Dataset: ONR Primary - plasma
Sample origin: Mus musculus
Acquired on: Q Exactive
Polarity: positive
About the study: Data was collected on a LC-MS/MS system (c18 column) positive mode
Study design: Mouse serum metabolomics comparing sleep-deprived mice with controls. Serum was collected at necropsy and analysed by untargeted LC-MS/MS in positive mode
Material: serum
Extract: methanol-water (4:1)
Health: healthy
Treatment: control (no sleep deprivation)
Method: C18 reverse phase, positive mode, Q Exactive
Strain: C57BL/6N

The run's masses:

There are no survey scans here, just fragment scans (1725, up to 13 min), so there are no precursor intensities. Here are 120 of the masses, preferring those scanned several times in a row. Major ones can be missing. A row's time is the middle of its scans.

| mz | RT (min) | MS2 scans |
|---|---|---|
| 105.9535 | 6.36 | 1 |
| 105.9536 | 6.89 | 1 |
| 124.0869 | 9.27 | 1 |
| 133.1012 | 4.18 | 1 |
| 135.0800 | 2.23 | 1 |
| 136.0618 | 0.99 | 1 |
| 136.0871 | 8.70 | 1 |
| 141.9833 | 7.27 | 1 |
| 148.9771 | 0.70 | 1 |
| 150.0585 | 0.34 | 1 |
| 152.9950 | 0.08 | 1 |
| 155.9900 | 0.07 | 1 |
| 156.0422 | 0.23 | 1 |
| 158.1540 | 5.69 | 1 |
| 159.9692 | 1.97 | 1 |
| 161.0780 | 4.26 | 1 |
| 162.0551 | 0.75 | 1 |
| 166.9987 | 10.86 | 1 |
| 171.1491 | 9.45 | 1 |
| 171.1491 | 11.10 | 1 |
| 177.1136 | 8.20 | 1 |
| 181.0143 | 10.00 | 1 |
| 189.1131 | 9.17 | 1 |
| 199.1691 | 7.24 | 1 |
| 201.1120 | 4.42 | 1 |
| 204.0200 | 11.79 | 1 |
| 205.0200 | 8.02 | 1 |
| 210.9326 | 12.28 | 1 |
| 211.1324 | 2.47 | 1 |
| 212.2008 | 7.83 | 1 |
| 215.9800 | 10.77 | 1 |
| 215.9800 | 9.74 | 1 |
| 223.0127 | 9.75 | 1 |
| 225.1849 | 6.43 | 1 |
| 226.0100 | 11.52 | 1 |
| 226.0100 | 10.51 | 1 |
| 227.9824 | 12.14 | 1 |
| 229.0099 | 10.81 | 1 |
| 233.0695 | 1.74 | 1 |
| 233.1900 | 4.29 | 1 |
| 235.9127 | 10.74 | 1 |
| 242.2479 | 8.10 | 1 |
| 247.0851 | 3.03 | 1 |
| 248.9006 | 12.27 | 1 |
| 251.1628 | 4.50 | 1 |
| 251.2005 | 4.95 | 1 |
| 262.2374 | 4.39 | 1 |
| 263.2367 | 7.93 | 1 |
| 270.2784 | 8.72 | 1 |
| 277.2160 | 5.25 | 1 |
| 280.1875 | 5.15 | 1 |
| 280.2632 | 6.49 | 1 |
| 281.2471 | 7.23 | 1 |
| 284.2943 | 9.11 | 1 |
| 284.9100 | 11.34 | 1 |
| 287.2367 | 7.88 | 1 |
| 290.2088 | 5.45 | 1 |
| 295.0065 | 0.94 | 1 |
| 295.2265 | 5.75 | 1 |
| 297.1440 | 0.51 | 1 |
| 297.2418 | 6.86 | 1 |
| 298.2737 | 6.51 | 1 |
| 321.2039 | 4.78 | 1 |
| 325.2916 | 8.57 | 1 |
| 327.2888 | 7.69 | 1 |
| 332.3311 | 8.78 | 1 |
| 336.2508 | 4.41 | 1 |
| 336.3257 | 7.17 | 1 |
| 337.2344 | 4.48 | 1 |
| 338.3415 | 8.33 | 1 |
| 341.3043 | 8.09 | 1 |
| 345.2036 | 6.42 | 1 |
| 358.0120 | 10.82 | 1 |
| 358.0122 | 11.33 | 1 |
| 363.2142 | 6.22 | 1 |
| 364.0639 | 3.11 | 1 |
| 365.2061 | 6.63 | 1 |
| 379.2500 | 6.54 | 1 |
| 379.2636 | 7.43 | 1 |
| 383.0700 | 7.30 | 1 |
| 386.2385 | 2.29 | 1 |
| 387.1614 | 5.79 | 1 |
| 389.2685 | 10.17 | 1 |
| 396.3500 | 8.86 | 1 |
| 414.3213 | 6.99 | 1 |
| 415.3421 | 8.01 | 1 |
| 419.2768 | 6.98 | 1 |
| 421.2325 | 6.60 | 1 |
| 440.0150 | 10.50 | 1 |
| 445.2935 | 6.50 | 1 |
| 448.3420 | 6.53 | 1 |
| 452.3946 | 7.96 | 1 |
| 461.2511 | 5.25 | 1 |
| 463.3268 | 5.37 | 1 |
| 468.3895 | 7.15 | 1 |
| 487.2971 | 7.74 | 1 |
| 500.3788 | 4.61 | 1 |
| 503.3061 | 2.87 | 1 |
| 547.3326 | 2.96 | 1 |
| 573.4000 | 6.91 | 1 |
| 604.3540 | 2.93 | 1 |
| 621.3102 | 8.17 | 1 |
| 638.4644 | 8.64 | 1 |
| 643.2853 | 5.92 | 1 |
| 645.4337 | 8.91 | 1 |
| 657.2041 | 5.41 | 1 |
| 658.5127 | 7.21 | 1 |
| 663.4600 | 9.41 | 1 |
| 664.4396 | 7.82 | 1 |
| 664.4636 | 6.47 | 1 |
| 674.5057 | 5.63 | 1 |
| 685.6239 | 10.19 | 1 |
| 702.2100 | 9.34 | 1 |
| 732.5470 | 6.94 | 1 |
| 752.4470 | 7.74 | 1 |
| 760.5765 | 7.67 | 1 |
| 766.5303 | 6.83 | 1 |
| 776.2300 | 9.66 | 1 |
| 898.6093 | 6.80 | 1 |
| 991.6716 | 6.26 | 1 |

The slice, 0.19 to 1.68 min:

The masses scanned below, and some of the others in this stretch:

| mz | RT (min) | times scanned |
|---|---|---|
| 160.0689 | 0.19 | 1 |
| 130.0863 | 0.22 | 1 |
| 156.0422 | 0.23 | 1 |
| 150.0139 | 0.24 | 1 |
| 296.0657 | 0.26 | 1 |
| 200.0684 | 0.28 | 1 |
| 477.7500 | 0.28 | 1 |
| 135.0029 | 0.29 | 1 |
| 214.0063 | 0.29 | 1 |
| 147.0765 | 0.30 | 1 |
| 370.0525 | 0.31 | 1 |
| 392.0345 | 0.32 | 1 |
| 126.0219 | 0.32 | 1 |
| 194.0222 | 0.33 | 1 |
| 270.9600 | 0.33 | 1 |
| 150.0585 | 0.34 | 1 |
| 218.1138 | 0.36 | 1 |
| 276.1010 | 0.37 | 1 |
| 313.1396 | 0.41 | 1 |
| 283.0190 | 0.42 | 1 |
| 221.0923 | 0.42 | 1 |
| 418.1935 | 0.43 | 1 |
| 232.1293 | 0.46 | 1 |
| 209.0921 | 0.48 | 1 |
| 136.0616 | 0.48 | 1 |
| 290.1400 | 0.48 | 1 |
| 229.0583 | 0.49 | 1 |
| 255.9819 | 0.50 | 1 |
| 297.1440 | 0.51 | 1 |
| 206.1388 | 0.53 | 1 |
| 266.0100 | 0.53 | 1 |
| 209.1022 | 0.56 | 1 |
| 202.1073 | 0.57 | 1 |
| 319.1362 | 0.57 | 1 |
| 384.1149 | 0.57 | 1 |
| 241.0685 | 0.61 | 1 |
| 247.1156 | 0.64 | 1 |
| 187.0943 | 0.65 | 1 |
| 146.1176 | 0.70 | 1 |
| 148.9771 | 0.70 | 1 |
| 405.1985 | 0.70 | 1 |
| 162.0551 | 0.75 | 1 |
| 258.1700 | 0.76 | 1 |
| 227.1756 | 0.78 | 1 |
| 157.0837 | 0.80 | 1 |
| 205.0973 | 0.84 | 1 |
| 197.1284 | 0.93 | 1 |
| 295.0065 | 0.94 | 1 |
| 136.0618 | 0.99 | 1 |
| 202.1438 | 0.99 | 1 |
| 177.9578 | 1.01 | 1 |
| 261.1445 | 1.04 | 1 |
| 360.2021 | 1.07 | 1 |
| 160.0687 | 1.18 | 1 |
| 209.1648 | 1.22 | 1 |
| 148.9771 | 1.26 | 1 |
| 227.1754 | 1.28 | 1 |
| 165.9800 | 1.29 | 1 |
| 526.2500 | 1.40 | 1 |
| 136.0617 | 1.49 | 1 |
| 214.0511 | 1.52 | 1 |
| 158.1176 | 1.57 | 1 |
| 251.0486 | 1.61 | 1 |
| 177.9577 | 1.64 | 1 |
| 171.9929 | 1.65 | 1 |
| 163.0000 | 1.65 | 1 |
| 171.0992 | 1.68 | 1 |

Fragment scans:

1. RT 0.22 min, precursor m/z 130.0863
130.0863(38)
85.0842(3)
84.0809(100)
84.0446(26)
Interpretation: Ion formula C6H12NO2+; adduct and structure open. Estimated probability 1.00.
Annotated peaks: 84.0446 C4H6NO+ (loss of C2H6O); 84.0809 C5H10N+ (loss of CH2O2); 130.0863 C6H12NO2+ precursor

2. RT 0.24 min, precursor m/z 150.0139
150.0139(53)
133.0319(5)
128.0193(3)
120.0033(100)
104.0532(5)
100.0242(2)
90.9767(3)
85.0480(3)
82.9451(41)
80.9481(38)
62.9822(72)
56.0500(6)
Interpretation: Neutral losses: CH2O to 120.0033.

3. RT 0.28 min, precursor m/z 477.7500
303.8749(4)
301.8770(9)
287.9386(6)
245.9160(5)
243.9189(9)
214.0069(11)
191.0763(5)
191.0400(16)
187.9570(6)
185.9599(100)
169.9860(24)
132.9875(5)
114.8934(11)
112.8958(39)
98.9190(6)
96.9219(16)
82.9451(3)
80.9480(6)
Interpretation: Reads as inorganic or metal-containing ion. Estimated probability 0.80.

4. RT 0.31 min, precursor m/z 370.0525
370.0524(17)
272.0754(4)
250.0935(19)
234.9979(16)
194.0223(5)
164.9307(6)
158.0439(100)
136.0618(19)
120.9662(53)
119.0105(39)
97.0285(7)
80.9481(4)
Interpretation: adenosine 5'-monophosphate, C10H14N5O7P, [M+Na]+, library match (level 2). SMILES Nc1ncnc2c1ncn2C1OC(COP(=O)(O)O)C(O)C1O.
Annotated peaks: 97.0285 C5H5O2+; 119.0105 C5H4NaO2+; 136.0618 C5H6N5+ protonated adenine; 370.0524 C10H14N5NaO7P+ precursor

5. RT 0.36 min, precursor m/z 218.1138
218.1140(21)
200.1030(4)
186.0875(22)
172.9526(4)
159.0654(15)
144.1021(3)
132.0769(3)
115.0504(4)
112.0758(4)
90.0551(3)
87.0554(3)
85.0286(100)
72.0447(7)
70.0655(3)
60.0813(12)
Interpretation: Ion formula C8H16N3O4+; adduct and structure open. Estimated probability 0.98.
Annotated peaks: 60.0813 C3H10N+; 72.0447 C3H6NO+; 85.0286 C4H5O2+; 159.0654 C7H11O4+ (loss of CH5N3); 186.0875 C7H12N3O3+ (loss of CH4O); 218.1140 C8H16N3O4+ precursor

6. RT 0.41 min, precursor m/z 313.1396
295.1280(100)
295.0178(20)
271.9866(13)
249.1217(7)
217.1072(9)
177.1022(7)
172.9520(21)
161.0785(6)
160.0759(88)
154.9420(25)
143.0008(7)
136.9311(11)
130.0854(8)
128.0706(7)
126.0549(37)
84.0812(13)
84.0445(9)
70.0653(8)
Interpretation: C14H21N2O6+; most likely C14H20N2O6 as [M+H]+. No structure assigned. This scan alone may not settle the call. Estimated probability 0.83.
Annotated peaks: 70.0653 C4H8N+; 84.0445 C4H6NO+; 84.0812 C5H10N+; 126.0549 C6H8NO2+; 128.0706 C6H10NO2+; 130.0854 C6H12NO2+; 160.0759 C10H10NO+; 177.1022 C10H13N2O+; 217.1072 C10H17O5+ (loss of C4H4N2O); 295.1280 C14H19N2O5+ (loss of H2O)

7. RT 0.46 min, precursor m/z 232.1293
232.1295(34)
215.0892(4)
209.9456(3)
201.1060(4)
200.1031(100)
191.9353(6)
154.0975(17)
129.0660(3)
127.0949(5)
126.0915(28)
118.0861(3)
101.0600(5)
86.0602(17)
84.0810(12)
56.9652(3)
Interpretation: Ion formula C9H18N3O4+; adduct and structure open. Estimated probability 0.93.
Annotated peaks: 84.0810 C5H10N+; 86.0602 C4H8NO+; 101.0600 C5H9O2+; 126.0915 C7H12NO+; 154.0975 C7H12N3O+ (loss of C2H6O3); 200.1031 C8H14N3O3+ (loss of CH4O); 232.1295 C9H18N3O4+ precursor

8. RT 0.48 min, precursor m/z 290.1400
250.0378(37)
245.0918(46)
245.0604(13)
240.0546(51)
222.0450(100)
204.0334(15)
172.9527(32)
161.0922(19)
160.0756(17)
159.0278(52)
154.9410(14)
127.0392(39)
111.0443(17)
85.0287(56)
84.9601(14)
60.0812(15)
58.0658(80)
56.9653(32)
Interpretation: By mass alone: 127.0392 C6H7O3+, 111.0443 C6H7O2+, 85.0287 C4H5O2+, 60.0812 C3H10N+, 58.0658 C3H8N+. Often a marker: 85.0287 (the acylcarnitine marker); isomers are possible.

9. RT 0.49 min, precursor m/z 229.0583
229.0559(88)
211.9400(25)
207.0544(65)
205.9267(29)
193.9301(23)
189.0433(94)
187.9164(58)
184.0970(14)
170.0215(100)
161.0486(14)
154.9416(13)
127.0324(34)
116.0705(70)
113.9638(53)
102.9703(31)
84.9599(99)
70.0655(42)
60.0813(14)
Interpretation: By mass alone: 116.0705 C5H10NO2+, 70.0655 C4H8N+, 60.0813 C3H10N+. Often a marker: 70.0655 (proline immonium); isomers are possible.

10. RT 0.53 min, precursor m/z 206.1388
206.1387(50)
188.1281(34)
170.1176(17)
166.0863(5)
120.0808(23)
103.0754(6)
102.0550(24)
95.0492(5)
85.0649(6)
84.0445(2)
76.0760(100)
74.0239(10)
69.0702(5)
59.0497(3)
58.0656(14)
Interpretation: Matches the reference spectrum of Dexpanthenol. Formula C9H19NO4, ion [M+H]+, structure N(CCCO)C(=O)C(O)C(C)(C)CO. No standard was run, so an isomer is possible.
Annotated peaks: 58.0656 C3H8N+; 59.0497 C3H7O+; 69.0702 C5H9+; 74.0239 C2H4NO2+; 76.0760 C3H10NO+; 84.0445 C4H6NO+; 85.0649 C5H9O+; 95.0492 C6H7O+; 102.0550 C4H8NO2+ from *C(=O)NCCCO; 103.0754 C5H11O2+ from *C(O)C(C)(C)CO; 170.1176 C9H16NO2+ (loss of 2 H2O); 188.1281 C9H18NO3+ (loss of H2O); 206.1387 C9H20NO4+ precursor

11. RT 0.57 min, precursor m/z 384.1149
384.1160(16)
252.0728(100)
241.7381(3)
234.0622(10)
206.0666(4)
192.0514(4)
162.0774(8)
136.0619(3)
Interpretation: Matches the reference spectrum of S-N6-succinyladenosine. Formula C14H17N5O8, ion [M+H]+, structure O=C(O)CC(Nc1ncnc2c1ncn2C1OC(CO)C(O)C1O)C(=O)O.
Annotated peaks: 136.0619 C5H6N5+ protonated adenine; 162.0774 C7H8N5+; 192.0514 C7H6N5O2+; 234.0622 C9H8N5O3+; 252.0728 C9H10N5O4+ from *n1cnc2c(NC(CC(=O)O)C(=O)O)ncnc21; 384.1160 C14H18N5O8+ precursor

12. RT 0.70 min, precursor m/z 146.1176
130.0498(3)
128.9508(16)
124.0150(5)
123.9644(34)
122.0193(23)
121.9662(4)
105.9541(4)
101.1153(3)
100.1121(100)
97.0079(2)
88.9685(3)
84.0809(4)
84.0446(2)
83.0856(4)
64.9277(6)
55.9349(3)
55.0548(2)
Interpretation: Ion formula C7H16NO2+; adduct and structure open. Estimated probability 1.00.
Annotated peaks: 83.0856 C6H11+ (loss of CH5NO2); 84.0809 C5H10N+ (loss of C2H6O2); 100.1121 C6H14N+ (loss of CH2O2)

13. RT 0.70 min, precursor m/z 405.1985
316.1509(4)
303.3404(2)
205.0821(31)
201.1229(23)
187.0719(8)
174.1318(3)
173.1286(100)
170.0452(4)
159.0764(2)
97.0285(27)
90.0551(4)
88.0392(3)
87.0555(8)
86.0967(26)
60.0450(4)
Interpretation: C16H29N4O8+; most likely C16H28N4O8 as [M+H]+. No structure assigned. Estimated probability 0.99. Class: Polypeptides.
Annotated peaks: 60.0450 C2H6NO+; 86.0967 C5H12N+; 87.0555 C3H7N2O+; 90.0551 C3H8NO2+; 97.0285 C5H5O2+; 170.0452 C7H8NO4+; 173.1286 C8H17N2O2+; 187.0719 C7H11N2O4+; 201.1229 C9H17N2O3+; 205.0821 C7H13N2O5+
Possible structures for C16H28N4O8 [M+H]+ (probability): CC(C)CC(NC(=O)C(N)CO)C(=O)NC(CC(=O)O)C(=O)NC(C)C(=O)O (in silico) 0.17; none of these 0.83

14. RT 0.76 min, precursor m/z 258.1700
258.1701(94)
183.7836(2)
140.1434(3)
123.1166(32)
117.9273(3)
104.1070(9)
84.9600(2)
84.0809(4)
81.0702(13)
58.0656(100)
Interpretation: C13H24NO4+; most likely C13H23NO4 as [M+H]+. No structure assigned. Estimated probability 0.99.
Annotated peaks: 58.0656 C3H8N+; 81.0702 C6H9+; 84.0809 C5H10N+; 104.1070 C5H14NO+; 123.1166 C9H15+; 258.1701 C13H24NO4+ precursor
Possible structures for C13H23NO4 [M+H]+ (probability): 4-oxo-4-(2,2,6,6-tetramethylpiperidin-4-yl)oxybutanoic acid, CC1(C)CC(OC(=O)CCC(=O)O)CC(C)(C)N1 0.39; COC(=O)CC(=O)OC1CC(C)(C)NC(C)(C)C1 0.07; none of these 0.54

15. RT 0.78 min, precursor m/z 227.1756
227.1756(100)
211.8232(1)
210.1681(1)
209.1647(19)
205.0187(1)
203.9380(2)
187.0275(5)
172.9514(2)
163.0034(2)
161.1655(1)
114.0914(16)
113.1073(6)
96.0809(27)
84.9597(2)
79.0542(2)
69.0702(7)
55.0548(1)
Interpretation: Ion formula C12H23N2O2+; adduct and structure open. Estimated probability 0.99.
Annotated peaks: 55.0548 C4H7+; 69.0702 C5H9+; 79.0542 C6H7+; 96.0809 C6H10N+; 113.1073 C6H13N2+; 114.0914 C6H12NO+; 161.1655 C8H21N2O+ (loss of C4H2O); 209.1647 C12H21N2O+ (loss of H2O); 227.1756 C12H23N2O2+ precursor

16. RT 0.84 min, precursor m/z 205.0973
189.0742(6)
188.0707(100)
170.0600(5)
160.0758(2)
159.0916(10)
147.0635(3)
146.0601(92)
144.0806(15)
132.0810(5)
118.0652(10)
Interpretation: Level 2: Tryptophan | C11H12N2O2 | [M+H]+ | NC(Cc1c[nH]c2ccccc12)C(=O)O The spectrum does not separate it from O=C(O)CNCc1c[nH]c2ccccc12.
Annotated peaks: 118.0652 C8H8N+ (loss of C3H5NO2); 132.0810 C9H10N+ (loss of C2H3NO2); 144.0806 C10H10N+ (loss of CH3NO2); 146.0601 C9H8NO+ (loss of C2H5NO); 159.0916 C10H11N2+ (loss of CH2O2); 160.0758 C10H10NO+ (loss of CH3NO); 170.0600 C11H8NO+ (loss of H2O + NH3); 188.0707 C11H10NO2+ (loss of NH3)

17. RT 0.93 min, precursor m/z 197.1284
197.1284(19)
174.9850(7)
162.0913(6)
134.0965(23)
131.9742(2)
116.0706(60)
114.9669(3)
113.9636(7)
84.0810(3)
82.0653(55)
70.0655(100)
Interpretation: Ion formula C10H17N2O2+; adduct and structure open. Estimated probability 1.00.
Annotated peaks: 70.0655 C4H8N+; 82.0653 C5H8N+; 116.0706 C5H10NO2+ (loss of C5H7N); 134.0965 C9H12N+ (loss of CH5NO2); 162.0913 C10H12NO+ (loss of H2O + NH3); 197.1284 C10H17N2O2+ precursor

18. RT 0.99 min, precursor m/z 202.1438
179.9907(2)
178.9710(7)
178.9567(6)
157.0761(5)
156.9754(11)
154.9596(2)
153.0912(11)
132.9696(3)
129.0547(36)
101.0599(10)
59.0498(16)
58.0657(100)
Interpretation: Ion formula C10H20NO3+; adduct and structure open. Estimated probability 0.99.
Annotated peaks: 58.0657 C3H8N+; 59.0498 C3H7O+; 101.0599 C5H9O2+; 129.0547 C6H9O3+ (loss of C4H11N); 153.0912 C9H13O2+

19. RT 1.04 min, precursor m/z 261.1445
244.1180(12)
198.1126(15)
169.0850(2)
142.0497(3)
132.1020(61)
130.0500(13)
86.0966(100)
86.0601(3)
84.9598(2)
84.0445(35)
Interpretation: [M+H]+, C11H20N2O5, CC(C)CC(N=C(O)CCC(N)C(=O)O)C(=O)O, gamma-Glutamylleucine [level 2] Isomers are not excluded.
Annotated peaks: 84.0445 C4H6NO+; 86.0601 C4H8NO+; 86.0966 C5H12N+; 130.0500 C5H8NO3+; 132.1020 C6H14NO2+; 142.0497 C6H8NO3+; 169.0850 C9H13O3+ (loss of C2H8N2O2); 198.1126 C10H16NO3+ (loss of CH5NO2); 244.1180 C11H18NO5+ (loss of NH3)

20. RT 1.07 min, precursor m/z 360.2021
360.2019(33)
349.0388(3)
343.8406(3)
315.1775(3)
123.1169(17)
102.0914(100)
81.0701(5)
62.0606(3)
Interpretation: C17H30NO7+; most likely C17H29NO7 as [M+H]+. No structure assigned. Estimated probability 0.91.
Annotated peaks: 81.0701 C6H9+; 102.0914 C5H12NO+; 123.1169 C9H15+; 360.2019 C17H30NO7+ precursor
Possible structures for C17H29NO7 [M+H]+ (probability): CC1(C)CC(OC(=O)CC(CC(=O)O)C(=O)O)CC(C)(C)N1CCO (in silico) 0.13; none of these 0.87

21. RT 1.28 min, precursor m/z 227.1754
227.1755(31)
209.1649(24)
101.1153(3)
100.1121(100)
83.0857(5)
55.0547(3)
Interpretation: Ion formula C12H23N2O2+; adduct and structure open. Estimated probability 1.00.
Annotated peaks: 83.0857 C6H11+; 100.1121 C6H14N+; 209.1649 C12H21N2O+ (loss of H2O); 227.1755 C12H23N2O2+ precursor

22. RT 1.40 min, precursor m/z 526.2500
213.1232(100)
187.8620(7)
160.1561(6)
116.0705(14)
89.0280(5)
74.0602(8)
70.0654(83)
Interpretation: Ion formula C23H36N5O9+; adduct and structure open. Estimated probability 0.96.
Annotated peaks: 70.0654 C4H8N+; 74.0602 C3H8NO+; 116.0705 C5H10NO2+; 160.1561 C6H18N5+; 213.1232 C10H17N2O3+

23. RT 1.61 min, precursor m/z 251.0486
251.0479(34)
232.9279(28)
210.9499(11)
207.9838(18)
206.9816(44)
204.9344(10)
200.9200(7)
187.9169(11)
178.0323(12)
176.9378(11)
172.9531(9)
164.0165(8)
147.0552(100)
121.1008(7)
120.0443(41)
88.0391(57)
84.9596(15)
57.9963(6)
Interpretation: C11H11N2O3S+; most likely C11H10N2O3S as [M+H]+. No structure assigned. Estimated probability 0.92.
Annotated peaks: 88.0391 C3H6NO2+; 120.0443 C7H6NO+; 147.0552 C8H7N2O+; 164.0165 C8H6NOS+ (loss of C3H5NO2); 178.0323 C9H8NOS+ (loss of C2H3NO2); 251.0479 C11H11N2O3S+ precursor
Possible structures for C11H10N2O3S [M+H]+ (probability): O=C(O)C1CSC2(N1)C(=O)Nc1ccccc12 0.11; O=C(O)C1CSC2Nc3ccccc3C(=O)N21 (in silico) 0.07; O=C(O)C1CSC(c2nc3ccccc3o2)N1 (in silico) 0.06; none of these 0.76

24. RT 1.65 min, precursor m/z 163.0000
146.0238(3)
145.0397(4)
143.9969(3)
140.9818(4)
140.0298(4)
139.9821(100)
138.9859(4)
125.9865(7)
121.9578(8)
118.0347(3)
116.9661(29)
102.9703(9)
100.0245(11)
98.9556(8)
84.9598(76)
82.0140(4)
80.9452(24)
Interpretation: Reads as inorganic or metal-containing ion. Estimated probability 0.80.

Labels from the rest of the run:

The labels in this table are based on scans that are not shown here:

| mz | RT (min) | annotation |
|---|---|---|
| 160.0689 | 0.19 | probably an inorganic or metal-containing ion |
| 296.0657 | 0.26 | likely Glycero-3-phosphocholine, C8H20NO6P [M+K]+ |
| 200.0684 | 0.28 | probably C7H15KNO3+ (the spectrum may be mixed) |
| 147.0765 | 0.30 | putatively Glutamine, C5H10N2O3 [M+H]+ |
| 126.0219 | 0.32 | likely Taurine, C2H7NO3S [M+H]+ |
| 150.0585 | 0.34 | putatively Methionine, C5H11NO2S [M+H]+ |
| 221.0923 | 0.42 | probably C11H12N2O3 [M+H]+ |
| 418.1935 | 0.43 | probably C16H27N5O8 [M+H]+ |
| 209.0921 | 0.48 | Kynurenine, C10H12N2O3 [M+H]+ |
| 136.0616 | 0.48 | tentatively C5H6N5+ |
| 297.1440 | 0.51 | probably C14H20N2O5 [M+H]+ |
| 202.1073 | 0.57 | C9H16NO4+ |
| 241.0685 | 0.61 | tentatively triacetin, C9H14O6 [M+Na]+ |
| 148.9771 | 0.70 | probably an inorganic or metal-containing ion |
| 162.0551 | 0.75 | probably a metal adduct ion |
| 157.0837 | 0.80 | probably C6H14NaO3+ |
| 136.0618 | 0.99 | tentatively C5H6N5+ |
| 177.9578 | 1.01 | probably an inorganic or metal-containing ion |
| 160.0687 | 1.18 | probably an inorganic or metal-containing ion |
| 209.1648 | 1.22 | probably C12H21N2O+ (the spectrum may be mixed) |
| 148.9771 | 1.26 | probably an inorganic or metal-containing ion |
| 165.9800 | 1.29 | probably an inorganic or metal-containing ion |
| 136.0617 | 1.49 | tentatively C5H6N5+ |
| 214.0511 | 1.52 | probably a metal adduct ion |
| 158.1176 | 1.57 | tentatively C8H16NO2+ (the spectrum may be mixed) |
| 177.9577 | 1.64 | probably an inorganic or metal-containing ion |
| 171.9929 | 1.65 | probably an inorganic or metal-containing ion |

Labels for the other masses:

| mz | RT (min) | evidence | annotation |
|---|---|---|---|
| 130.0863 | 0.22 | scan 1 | C6H12NO2+ |
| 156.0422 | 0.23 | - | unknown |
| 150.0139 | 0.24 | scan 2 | unknown |
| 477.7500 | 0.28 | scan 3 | probably an inorganic or metal-containing ion |
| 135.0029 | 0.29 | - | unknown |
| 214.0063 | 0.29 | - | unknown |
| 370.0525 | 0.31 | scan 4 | putatively adenosine 5'-monophosphate, C10H14N5O7P [M+Na]+ |
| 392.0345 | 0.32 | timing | probably [M+2Na-H]+ of the molecule that gives 370.0525 (putatively adenosine 5'-monophosphate) |
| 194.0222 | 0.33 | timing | probably [M+2Na-H]+ of the molecule that gives 150.0585 (putatively Methionine) |
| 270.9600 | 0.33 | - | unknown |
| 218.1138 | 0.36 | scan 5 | C8H16N3O4+ |
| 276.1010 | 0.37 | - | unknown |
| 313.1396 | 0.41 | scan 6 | probably C14H20N2O6 [M+H]+ |
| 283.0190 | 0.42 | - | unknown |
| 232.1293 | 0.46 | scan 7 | C9H18N3O4+ |
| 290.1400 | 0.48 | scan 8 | unknown |
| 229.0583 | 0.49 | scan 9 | unknown |
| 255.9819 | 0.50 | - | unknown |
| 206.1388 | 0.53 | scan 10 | putatively Dexpanthenol, C9H19NO4 [M+H]+ |
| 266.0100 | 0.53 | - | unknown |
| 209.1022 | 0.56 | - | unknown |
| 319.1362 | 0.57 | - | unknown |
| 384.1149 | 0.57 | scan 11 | putatively S-N6-succinyladenosine, C14H17N5O8 [M+H]+ |
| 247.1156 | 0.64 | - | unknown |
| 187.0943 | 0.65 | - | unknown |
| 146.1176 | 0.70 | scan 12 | C7H16NO2+ |
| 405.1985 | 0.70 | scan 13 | probably C16H28N4O8 [M+H]+ |
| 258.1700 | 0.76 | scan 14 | probably C13H23NO4 [M+H]+ |
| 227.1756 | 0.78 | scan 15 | C12H23N2O2+ |
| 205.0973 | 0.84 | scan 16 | putatively Tryptophan or an isomer, C11H12N2O2 [M+H]+ |
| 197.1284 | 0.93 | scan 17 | C10H17N2O2+ |
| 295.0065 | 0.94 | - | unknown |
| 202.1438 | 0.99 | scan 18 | C10H20NO3+ |
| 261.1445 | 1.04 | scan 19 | putatively gamma-Glutamylleucine or an isomer, C11H20N2O5 [M+H]+ |
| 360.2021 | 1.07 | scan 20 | probably C17H29NO7 [M+H]+ |
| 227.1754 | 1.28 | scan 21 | C12H23N2O2+ |
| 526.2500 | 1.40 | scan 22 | C23H36N5O9+ |
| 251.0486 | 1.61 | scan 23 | probably C11H10N2O3S [M+H]+ |
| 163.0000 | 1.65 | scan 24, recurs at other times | probably an inorganic or metal-containing ion (perhaps background, or a peak's tail) |
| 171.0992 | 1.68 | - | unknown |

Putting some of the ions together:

- At 0.31 min, 2 masses probably come from one molecule, putatively adenosine 5'-monophosphate (C10H14N5O7P): 370.0525 [M+Na]+ and 392.0345 [M+2Na-H]+.
- At 0.34 min, 2 masses probably come from one molecule, putatively Methionine (C5H11NO2S): 150.0585 [M+H]+ and 194.0222 [M+2Na-H]+.